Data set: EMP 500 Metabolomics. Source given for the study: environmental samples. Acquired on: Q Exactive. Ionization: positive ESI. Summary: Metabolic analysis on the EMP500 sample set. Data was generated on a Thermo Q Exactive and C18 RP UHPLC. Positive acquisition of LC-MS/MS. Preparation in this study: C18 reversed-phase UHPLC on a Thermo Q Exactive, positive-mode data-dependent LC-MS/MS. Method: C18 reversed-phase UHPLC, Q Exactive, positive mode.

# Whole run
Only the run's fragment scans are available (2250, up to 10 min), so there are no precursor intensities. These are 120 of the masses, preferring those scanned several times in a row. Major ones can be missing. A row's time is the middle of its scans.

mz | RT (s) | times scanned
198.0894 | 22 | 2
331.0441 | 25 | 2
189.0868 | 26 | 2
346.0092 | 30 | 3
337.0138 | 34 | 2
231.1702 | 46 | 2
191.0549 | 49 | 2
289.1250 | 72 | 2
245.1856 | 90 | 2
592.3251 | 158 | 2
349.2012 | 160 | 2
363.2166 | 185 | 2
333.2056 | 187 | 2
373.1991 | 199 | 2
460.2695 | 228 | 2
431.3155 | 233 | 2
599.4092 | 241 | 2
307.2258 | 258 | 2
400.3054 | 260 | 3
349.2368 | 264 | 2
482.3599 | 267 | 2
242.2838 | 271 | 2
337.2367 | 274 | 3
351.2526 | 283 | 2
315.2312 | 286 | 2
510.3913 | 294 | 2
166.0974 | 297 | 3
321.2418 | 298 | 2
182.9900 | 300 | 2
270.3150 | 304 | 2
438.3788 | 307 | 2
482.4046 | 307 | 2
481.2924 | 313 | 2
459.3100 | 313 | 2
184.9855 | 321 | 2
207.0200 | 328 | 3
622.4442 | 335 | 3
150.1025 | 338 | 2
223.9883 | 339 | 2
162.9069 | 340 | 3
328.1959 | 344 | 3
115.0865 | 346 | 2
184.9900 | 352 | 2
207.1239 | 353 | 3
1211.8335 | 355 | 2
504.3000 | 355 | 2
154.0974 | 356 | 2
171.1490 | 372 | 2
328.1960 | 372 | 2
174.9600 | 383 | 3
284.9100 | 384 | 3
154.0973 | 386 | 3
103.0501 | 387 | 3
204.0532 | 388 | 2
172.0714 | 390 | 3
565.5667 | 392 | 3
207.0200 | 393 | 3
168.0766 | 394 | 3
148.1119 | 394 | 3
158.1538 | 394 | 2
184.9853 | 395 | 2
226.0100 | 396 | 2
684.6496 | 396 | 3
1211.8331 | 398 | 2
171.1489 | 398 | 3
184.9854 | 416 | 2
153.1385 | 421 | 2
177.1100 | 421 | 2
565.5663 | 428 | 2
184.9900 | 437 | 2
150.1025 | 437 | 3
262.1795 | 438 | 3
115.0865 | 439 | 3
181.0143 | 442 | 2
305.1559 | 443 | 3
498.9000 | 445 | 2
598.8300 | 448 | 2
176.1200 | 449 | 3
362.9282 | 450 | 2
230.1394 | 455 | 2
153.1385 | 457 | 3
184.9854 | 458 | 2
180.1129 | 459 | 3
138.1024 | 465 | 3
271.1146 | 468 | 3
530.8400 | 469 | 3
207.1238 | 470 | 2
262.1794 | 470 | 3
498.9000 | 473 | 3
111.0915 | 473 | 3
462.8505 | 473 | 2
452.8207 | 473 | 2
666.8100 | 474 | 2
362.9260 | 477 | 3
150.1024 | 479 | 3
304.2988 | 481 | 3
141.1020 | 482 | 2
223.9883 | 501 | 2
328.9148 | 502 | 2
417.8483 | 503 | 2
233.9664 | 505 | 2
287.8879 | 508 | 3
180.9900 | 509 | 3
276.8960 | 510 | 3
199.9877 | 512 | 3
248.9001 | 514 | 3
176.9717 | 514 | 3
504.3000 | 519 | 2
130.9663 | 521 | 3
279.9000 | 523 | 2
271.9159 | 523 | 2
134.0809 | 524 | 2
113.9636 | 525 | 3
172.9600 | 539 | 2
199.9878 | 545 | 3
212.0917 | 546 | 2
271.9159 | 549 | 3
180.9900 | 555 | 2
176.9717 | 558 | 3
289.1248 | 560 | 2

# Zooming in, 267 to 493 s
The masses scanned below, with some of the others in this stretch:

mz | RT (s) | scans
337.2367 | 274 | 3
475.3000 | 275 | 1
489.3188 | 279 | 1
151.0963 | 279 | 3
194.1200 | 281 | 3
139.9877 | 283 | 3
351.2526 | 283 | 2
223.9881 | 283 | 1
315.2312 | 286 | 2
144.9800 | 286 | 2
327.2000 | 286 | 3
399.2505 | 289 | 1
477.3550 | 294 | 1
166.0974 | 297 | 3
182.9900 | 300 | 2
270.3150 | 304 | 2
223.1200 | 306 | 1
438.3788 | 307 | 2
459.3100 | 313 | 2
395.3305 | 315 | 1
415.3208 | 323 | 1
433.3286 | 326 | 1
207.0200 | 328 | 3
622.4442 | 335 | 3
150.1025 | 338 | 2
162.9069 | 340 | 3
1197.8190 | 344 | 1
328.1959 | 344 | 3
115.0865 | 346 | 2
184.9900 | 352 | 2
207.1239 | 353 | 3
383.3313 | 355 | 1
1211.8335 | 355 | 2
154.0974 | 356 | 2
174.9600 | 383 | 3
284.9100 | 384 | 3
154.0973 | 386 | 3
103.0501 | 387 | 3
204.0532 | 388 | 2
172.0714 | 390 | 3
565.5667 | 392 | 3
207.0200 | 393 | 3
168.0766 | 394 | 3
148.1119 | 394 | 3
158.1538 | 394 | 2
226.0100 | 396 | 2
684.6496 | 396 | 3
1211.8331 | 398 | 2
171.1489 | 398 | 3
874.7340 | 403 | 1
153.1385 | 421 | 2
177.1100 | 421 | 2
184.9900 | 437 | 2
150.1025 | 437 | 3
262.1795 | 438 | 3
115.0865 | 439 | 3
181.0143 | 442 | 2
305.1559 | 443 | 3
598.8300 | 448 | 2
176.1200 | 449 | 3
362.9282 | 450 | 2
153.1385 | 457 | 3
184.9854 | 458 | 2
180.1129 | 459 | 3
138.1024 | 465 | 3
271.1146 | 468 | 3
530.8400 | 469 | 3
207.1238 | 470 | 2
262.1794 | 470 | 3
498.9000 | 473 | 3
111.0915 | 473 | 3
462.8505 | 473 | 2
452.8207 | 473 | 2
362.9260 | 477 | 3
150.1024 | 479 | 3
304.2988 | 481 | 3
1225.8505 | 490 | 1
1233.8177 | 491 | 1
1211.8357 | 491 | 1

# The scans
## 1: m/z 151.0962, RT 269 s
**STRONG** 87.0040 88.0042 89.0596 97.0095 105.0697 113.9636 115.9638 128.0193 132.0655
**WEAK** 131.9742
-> [M+H]+ of C6H14O4, probably Triethylene glycol, OCCOCCOCCO. Some main peaks are unassigned, so the spectrum may be mixed.

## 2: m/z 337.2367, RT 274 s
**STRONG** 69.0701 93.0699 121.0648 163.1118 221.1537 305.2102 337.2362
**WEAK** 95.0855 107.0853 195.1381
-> Ion C20H33O4+, likely [M+H]+ of C20H32O4; structure open. (p = 0.71).
Peak assignments: 69.0701: C5H9+; 93.0699: C7H9+; 95.0855: C7H11+; 107.0853: C8H11+; 121.0648: C8H9O+; 163.1118: C11H15O+; 195.1381: C12H19O2+; 221.1537: C14H21O2+; 305.2102: C19H29O3+ (loss of CH4O); 337.2362: C20H33O4+ precursor

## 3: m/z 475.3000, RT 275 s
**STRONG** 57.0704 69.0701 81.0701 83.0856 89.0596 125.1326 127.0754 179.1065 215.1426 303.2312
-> By mass alone: 127.0754 C7H11O2+, 125.1326 C9H17+, 89.0596 C4H9O2+, 83.0856 C6H11+, 81.0701 C6H9+, 69.0701 C5H9+, 57.0704 C4H9+. Commonly read as 89.0596 (polyethylene glycol unit), though other structures fit. Ranked ion formulas (unconfirmed): C23H43N2O8+, score 0.30.

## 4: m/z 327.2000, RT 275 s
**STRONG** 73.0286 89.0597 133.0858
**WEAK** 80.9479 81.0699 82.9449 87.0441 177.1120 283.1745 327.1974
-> [M+H]+ of C14H30O8, probably heptaethylene glycol, OCCOCCOCCOCCOCCOCCOCCO. (p = 0.73). Class: Organooxygen compounds.
Structure candidates for C14H30O8 [M+H]+, most likely first: heptaethylene glycol, OCCOCCOCCOCCOCCOCCOCCO: 0.73; none of these: 0.27
Peak assignments: 73.0286: C3H5O2+; 81.0699: C6H9+; 87.0441: C4H7O2+; 89.0597: C4H9O2+ from *CCOCCO; 133.0858: C6H13O3+ from *CCOCCOCCO; 177.1120: C8H17O4+ from *CCOCCOCCOCCO; 283.1745: C12H27O7+ (loss of C2H4O); 327.1974: C14H31O8+ precursor

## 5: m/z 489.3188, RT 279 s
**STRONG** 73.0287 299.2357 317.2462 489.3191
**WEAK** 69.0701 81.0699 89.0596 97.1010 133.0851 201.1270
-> By mass alone: 97.1010 C7H13+, 89.0596 C4H9O2+, 81.0699 C6H9+, 73.0287 C3H5O2+, 69.0701 C5H9+. Commonly read as 89.0596 (polyethylene glycol unit), though other structures fit. Ranked ion formulas (unconfirmed): C29H45O6+, score 0.49.

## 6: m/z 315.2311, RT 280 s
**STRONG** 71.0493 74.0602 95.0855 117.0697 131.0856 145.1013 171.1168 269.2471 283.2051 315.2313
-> A weak lead: FA 20:5;O methyl ester, C21H32O3, [M+H-H2O]+. (p = 0.78).
Peak assignments: 71.0493: C4H7O+; 95.0855: C7H11+; 117.0697: C9H9+; 131.0856: C10H11+; 145.1013: C11H13+; 171.1168: C13H15+; 283.2051: C20H27O+ (loss of CH4O); 315.2313: C21H31O2+ precursor

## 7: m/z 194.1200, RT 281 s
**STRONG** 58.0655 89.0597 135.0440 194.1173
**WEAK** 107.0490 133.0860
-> Ion C11H16NO2+, likely [M+H]+ of C11H15NO2; structure open. (p = 0.83).
Structure candidates for C11H15NO2 [M+H]+, most likely first: Butyl 4-aminobenzoate, CCCCOC(=O)c1ccc(N)cc1: 0.20; pentyl pyridine-4-carboxylate, CCCCCOC(=O)c1ccncc1: 0.04; none of these: 0.76
Peak assignments: 58.0655: C3H8N+; 107.0490: C7H7O+ (loss of C4H9NO); 135.0440: C8H7O2+ (loss of C3H9N); 194.1173: C11H16NO2+ precursor

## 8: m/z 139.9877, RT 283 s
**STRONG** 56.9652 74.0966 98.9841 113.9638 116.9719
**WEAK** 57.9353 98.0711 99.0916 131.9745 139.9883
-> Reads as inorganic or metal-containing ion. (p = 0.80)

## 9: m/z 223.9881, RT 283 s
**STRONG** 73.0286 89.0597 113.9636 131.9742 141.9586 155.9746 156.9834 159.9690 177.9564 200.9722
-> Reads as inorganic or metal-containing ion. (p = 0.80)

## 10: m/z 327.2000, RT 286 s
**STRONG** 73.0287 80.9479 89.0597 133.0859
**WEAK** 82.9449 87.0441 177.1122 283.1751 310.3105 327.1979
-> [M+H]+ of C14H30O8, probably heptaethylene glycol, OCCOCCOCCOCCOCCOCCOCCO. (p = 0.72). Class: Organooxygen compounds.
Structure candidates for C14H30O8 [M+H]+, most likely first: heptaethylene glycol, OCCOCCOCCOCCOCCOCCOCCO: 0.72; none of these: 0.28
Peak assignments: 73.0287: C3H5O2+; 87.0441: C4H7O2+; 89.0597: C4H9O2+ from *CCOCCO; 133.0859: C6H13O3+ from *CCOCCOCCO; 177.1122: C8H17O4+ from *CCOCCOCCOCCO; 283.1751: C12H27O7+ (loss of C2H4O); 327.1979: C14H31O8+ precursor

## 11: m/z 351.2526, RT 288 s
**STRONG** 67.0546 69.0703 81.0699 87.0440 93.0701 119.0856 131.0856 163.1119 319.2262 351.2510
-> Ion C21H35O4+, likely [M+H]+ of C21H34O4; structure open. (p = 0.78).
Structure candidates for C21H34O4 [M+H]+, most likely first: methyl 16-methoxy-9-oxononadeca-10,12,14-trienoate, CCCC(C=CC=CC=CC(=O)CCCCCCCC(=O)OC)OC: 0.05; methyl 17-methoxy-10-oxononadeca-11,13,15-trienoate, CCC(C=CC=CC=CC(=O)CCCCCCCCC(=O)OC)OC: 0.05; none of these: 0.90
Peak assignments: 67.0546: C5H7+; 69.0703: C5H9+; 81.0699: C6H9+; 87.0440: C4H7O2+; 93.0701: C7H9+; 119.0856: C9H11+; 131.0856: C10H11+; 163.1119: C11H15O+; 319.2262: C20H31O3+ (loss of CH4O); 351.2510: C21H35O4+ precursor

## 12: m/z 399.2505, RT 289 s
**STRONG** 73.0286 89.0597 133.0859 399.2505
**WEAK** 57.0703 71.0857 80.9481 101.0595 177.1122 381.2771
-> [M+H]+ of C18H39O7P, probably Tri(butoxyethyl)phosphate, CCCCOCCOP(=O)(OCCOCCCC)OCCOCCCC. (p = 0.81).
Structure candidates for C18H39O7P [M+H]+, most likely first: Tri(butoxyethyl)phosphate, CCCCOCCOP(=O)(OCCOCCCC)OCCOCCCC: 0.81; none of these: 0.19
Peak assignments: 57.0703: C4H9+ from *CCCC; 71.0857: C5H11+; 73.0286: C3H5O2+; 89.0597: C4H9O2+; 101.0595: C5H9O2+; 133.0859: C6H13O3+; 177.1122: C8H17O4+; 399.2505: C18H40O7P+ precursor

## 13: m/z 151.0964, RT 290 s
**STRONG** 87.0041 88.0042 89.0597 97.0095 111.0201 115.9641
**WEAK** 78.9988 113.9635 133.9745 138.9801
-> Ion formula C6H15O4+; adduct and structure open. Some main peaks are unassigned, so the spectrum may be mixed.

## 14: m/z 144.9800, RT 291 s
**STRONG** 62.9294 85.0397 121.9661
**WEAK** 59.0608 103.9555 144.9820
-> Unknown.

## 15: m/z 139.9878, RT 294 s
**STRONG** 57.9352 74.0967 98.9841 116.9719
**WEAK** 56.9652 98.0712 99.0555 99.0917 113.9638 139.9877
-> Probably not a sample metabolite as such: nickel adduct ion, NiC4H6N2+. (p = 0.60)

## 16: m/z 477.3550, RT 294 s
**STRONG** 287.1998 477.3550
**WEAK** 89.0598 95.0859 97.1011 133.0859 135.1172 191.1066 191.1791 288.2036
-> By mass alone: 135.1172 C10H15+, 133.0859 C6H13O3+, 97.1011 C7H13+, 95.0859 C7H11+, 89.0598 C4H9O2+. Commonly read as 133.0859 (polyethylene glycol unit), 89.0598 (polyethylene glycol unit), though other structures fit.

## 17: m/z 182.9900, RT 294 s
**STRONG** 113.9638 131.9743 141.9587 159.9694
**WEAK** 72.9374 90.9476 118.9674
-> Reads as inorganic or metal-containing ion. (p = 0.80)

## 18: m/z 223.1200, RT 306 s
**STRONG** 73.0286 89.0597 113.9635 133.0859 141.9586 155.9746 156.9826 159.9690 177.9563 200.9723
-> By mass alone: 89.0597 C4H9O2+, 73.0286 C3H5O2+. Commonly read as 89.0597 (polyethylene glycol unit), though other structures fit.

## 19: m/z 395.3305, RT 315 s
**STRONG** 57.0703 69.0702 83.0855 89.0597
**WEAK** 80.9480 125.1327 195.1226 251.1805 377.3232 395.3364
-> Ion formula C28H43O+; adduct and structure open. (p = 0.93). Class: Steroids and steroid derivatives. A better scan would help confirm this.
Peak assignments: 57.0703: C4H9+; 69.0702: C5H9+; 83.0855: C6H11+; 125.1327: C9H17+; 251.1805: C19H23+

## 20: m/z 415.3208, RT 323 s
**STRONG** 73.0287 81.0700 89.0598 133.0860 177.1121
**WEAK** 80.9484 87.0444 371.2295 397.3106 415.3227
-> Ion formula C27H43O3+; adduct and structure open. A better scan would help confirm this. (p = 0.94).
Peak assignments: 73.0287: C3H5O2+; 81.0700: C6H9+; 87.0444: C4H7O2+; 397.3106: C27H41O2+ (loss of H2O); 415.3227: C27H43O3+ precursor

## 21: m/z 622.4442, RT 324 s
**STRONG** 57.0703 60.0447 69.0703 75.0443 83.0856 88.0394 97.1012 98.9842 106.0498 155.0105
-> Tentative composition C32H65NO8P+. This ion alone may not settle the call. (p = 0.76).
Peak assignments: 57.0703: C4H9+; 60.0447: C2H6NO+; 69.0703: C5H9+; 75.0443: C3H7O2+; 83.0856: C6H11+; 88.0394: C3H6NO2+; 97.1012: C7H13+; 98.9842: H4O4P+; 106.0498: C3H8NO3+; 155.0105: C3H8O5P+

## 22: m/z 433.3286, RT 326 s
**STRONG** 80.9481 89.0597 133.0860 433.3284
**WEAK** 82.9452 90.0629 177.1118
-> Tentative composition C27H45O4+. This ion alone may not settle the call. (p = 0.68)

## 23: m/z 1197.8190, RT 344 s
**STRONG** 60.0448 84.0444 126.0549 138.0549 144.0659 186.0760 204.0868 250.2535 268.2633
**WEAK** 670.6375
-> By mass alone: 144.0659 C6H10NO3+, 138.0549 C7H8NO2+, 126.0549 C6H8NO2+, 84.0444 C4H6NO+, 60.0448 C2H6NO+. Commonly read as 84.0444 (glutamate or glutamine fragment), though other structures fit.

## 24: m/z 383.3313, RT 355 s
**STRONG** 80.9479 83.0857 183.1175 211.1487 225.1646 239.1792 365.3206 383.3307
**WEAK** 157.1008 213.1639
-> Ion formula C27H43O+; adduct and structure open. (p = 1.00). Class: Steroids and steroid derivatives.
Peak assignments: 83.0857: C6H11+; 157.1008: C12H13+; 183.1175: C14H15+; 211.1487: C16H19+; 213.1639: C16H21+; 225.1646: C17H21+; 239.1792: C18H23+; 365.3206: C27H41+ (loss of H2O); 383.3307: C27H43O+ precursor

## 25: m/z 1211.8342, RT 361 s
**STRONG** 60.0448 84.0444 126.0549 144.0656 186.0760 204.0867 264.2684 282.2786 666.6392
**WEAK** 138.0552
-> Tentatively CCCCCCCCCCCCCCCCCCCCCCC(O)C(=O)NC(COC1OC(CO)C(O)C(OC2OC(CO)C(O)C(O)C2NC(C)=O)C1OC1OC(CO)C(O)C(O)C1O)C(O)C(O)CCCCCCCCCCCCCC or a related isomer (C62H118N2O20, [M+H]+). (p = 0.52).
Peak assignments: 60.0448: C2H6NO+; 84.0444: C4H6NO+; 126.0549: C6H8NO2+; 138.0552: C7H8NO2+; 144.0656: C6H10NO3+; 186.0760: C8H12NO4+; 204.0867: C8H14NO5+; 264.2684: C18H34N+; 282.2786: C18H36NO+

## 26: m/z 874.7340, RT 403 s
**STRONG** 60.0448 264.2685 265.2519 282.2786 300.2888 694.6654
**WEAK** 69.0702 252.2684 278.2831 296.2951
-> A weak lead: HexCer 44:0;O4, C50H99NO10, [M+H]+. (p = 0.52).
Peak assignments: 60.0448: C2H6NO+; 69.0702: C5H9+; 252.2684: C17H34N+; 264.2685: C18H34N+; 265.2519: C18H33O+; 278.2831: C19H36N+; 282.2786: C18H36NO+; 296.2951: C19H38NO+; 300.2888: C18H38NO2+; 694.6654: C48H86O2+•

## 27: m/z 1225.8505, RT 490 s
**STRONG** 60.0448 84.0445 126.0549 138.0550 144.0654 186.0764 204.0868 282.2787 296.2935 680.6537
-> Ion C63H121N2O20+, likely [M+H]+ of C63H120N2O20; structure open. (p = 0.80). Class: Sphingolipids.
Peak assignments: 60.0448: C2H6NO+; 84.0445: C4H6NO+; 126.0549: C6H8NO2+; 138.0550: C7H8NO2+; 144.0654: C6H10NO3+; 186.0764: C8H12NO4+; 204.0868: C8H14NO5+; 282.2787: C18H36NO+; 296.2935: C19H38NO+

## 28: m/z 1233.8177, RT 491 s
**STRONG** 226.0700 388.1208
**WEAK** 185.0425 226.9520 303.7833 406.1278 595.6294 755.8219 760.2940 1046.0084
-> Tentatively CCCCCCCCCCCCCCCCCCCCCCC(O)C(=O)NC(COC1OC(CO)C(O)C(OC2OC(CO)C(O)C(O)C2NC(C)=O)C1OC1OC(CO)C(O)C(O)C1O)C(O)C(O)CCCCCCCCCCCCCC or a related isomer (C62H118N2O20, [M+Na]+). This ion alone may not settle the call. (p = 0.51).
Peak assignments: 185.0425: C6H10NaO5+; 226.0700: C10H12NO5+; 388.1208: C14H23NNaO10+

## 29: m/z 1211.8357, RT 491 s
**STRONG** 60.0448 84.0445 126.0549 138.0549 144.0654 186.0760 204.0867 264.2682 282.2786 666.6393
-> Appears at about the same time as scan 28, and together they fit one molecule, C62H118N2O20, as [M+Na]+ there and [M+H]+ here. Tentatively CCCCCCCCCCCCCCCCCCCCCCC(O)C(=O)NC(COC1OC(CO)C(O)C(OC2OC(CO)C(O)C(O)C2NC(C)=O)C1OC1OC(CO)C(O)C(O)C1O)C(O)C(O)CCCCCCCCCCCCCC or a related isomer (C62H118N2O20, [M+H]+). (p = 0.52).
Peak assignments: 60.0448: C2H6NO+; 84.0445: C4H6NO+; 126.0549: C6H8NO2+; 138.0549: C7H8NO2+; 144.0654: C6H10NO3+; 186.0760: C8H12NO4+; 204.0867: C8H14NO5+; 264.2682: C18H34N+; 282.2786: C18H36NO+

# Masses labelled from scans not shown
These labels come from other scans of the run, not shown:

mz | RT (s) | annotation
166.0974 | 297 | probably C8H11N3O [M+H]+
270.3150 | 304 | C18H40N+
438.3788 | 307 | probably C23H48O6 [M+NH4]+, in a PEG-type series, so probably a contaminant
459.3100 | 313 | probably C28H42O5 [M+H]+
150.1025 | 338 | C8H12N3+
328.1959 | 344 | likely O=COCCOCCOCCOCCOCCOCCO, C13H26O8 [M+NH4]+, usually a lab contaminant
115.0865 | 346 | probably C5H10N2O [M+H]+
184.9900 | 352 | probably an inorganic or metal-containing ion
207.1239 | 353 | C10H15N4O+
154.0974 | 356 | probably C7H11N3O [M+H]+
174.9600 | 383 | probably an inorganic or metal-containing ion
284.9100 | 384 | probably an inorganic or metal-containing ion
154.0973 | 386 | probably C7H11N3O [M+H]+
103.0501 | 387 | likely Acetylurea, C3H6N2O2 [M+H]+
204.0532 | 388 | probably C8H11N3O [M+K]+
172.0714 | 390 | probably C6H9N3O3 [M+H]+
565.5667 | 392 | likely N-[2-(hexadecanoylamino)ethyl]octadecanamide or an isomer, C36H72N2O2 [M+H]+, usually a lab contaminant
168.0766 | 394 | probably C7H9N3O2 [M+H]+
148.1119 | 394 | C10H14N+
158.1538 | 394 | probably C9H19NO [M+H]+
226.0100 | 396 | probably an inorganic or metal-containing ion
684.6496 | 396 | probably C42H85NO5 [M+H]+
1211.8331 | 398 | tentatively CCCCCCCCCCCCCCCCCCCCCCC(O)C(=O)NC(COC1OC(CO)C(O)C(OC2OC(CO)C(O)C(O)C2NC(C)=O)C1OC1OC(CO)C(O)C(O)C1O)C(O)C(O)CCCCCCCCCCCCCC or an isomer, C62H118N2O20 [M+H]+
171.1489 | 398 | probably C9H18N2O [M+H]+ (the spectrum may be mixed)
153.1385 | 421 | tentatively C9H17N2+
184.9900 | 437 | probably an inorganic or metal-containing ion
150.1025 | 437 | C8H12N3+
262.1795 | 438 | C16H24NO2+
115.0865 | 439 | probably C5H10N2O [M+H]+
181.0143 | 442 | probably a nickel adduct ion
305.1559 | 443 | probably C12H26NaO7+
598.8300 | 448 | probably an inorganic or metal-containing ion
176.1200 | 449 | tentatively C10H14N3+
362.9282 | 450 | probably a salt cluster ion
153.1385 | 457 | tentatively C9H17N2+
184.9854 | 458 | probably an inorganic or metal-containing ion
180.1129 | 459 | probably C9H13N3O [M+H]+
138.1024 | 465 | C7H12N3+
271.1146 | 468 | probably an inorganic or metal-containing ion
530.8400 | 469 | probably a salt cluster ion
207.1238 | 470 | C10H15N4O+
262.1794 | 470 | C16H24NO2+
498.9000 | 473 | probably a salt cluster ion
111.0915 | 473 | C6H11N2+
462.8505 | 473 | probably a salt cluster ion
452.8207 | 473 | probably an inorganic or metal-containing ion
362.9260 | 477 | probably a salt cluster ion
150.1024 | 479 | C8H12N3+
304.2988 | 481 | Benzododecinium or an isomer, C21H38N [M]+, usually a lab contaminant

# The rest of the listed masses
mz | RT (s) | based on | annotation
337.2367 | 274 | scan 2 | probably C20H32O4 [M+H]+
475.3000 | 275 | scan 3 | unknown
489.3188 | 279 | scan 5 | unknown
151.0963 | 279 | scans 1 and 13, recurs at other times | likely Triethylene glycol, C6H14O4 [M+H]+ (the spectrum may be mixed), usually a lab contaminant (perhaps background, or a peak's tail)
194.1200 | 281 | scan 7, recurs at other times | probably C11H15NO2 [M+H]+ (perhaps background, or a peak's tail)
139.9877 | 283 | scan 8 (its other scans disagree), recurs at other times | probably an inorganic or metal-containing ion (perhaps background, or a peak's tail)
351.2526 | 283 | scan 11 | probably C21H34O4 [M+H]+
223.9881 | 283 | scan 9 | probably an inorganic or metal-containing ion
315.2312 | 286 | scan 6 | tentatively FA 20:5;O methyl ester, C21H32O3 [M+H-H2O]+
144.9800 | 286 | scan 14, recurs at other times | unknown (perhaps background, or a peak's tail)
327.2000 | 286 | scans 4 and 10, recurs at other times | likely heptaethylene glycol, C14H30O8 [M+H]+, usually a lab contaminant (perhaps background, or a peak's tail)
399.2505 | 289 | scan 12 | likely Tri(butoxyethyl)phosphate, C18H39O7P [M+H]+, usually a lab contaminant
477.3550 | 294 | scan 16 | unknown
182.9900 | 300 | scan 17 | probably an inorganic or metal-containing ion
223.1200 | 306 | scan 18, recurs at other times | unknown (perhaps background, or a peak's tail)
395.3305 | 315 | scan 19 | probably C28H43O+
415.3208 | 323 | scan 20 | probably C27H43O3+
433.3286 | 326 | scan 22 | tentatively C27H45O4+
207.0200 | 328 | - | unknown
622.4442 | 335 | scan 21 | tentatively C32H65NO8P+
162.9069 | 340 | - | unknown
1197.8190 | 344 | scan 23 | unknown
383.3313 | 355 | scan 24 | C27H43O+
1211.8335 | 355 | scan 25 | tentatively CCCCCCCCCCCCCCCCCCCCCCC(O)C(=O)NC(COC1OC(CO)C(O)C(OC2OC(CO)C(O)C(O)C2NC(C)=O)C1OC1OC(CO)C(O)C(O)C1O)C(O)C(O)CCCCCCCCCCCCCC or an isomer, C62H118N2O20 [M+H]+
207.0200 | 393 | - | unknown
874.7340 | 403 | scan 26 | tentatively HexCer 44:0;O4, C50H99NO10 [M+H]+
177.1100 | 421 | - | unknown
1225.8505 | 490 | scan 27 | probably C63H120N2O20 [M+H]+
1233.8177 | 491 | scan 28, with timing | probably [M+Na]+ of the molecule that gives 1211.8357 (C62H118N2O20)
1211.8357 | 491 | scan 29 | tentatively CCCCCCCCCCCCCCCCCCCCCCC(O)C(=O)NC(COC1OC(CO)C(O)C(OC2OC(CO)C(O)C(O)C2NC(C)=O)C1OC1OC(CO)C(O)C(O)C1O)C(O)C(O)CCCCCCCCCCCCCC or an isomer, C62H118N2O20 [M+H]+

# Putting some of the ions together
- At 491 s, 2 masses probably come from one molecule, tentatively CCCCCCCCCCCCCCCCCCCCCCC(O)C(=O)NC(COC1OC(CO)C(O)C(OC2OC(CO)C(O)C(O)C2NC(C)=O)C1OC1OC(CO)C(O)C(O)C1O)C(O)C(O)CCCCCCCCCCCCCC or an isomer (C62H118N2O20): 1211.8357 [M+H]+ and 1233.8177 [M+Na]+.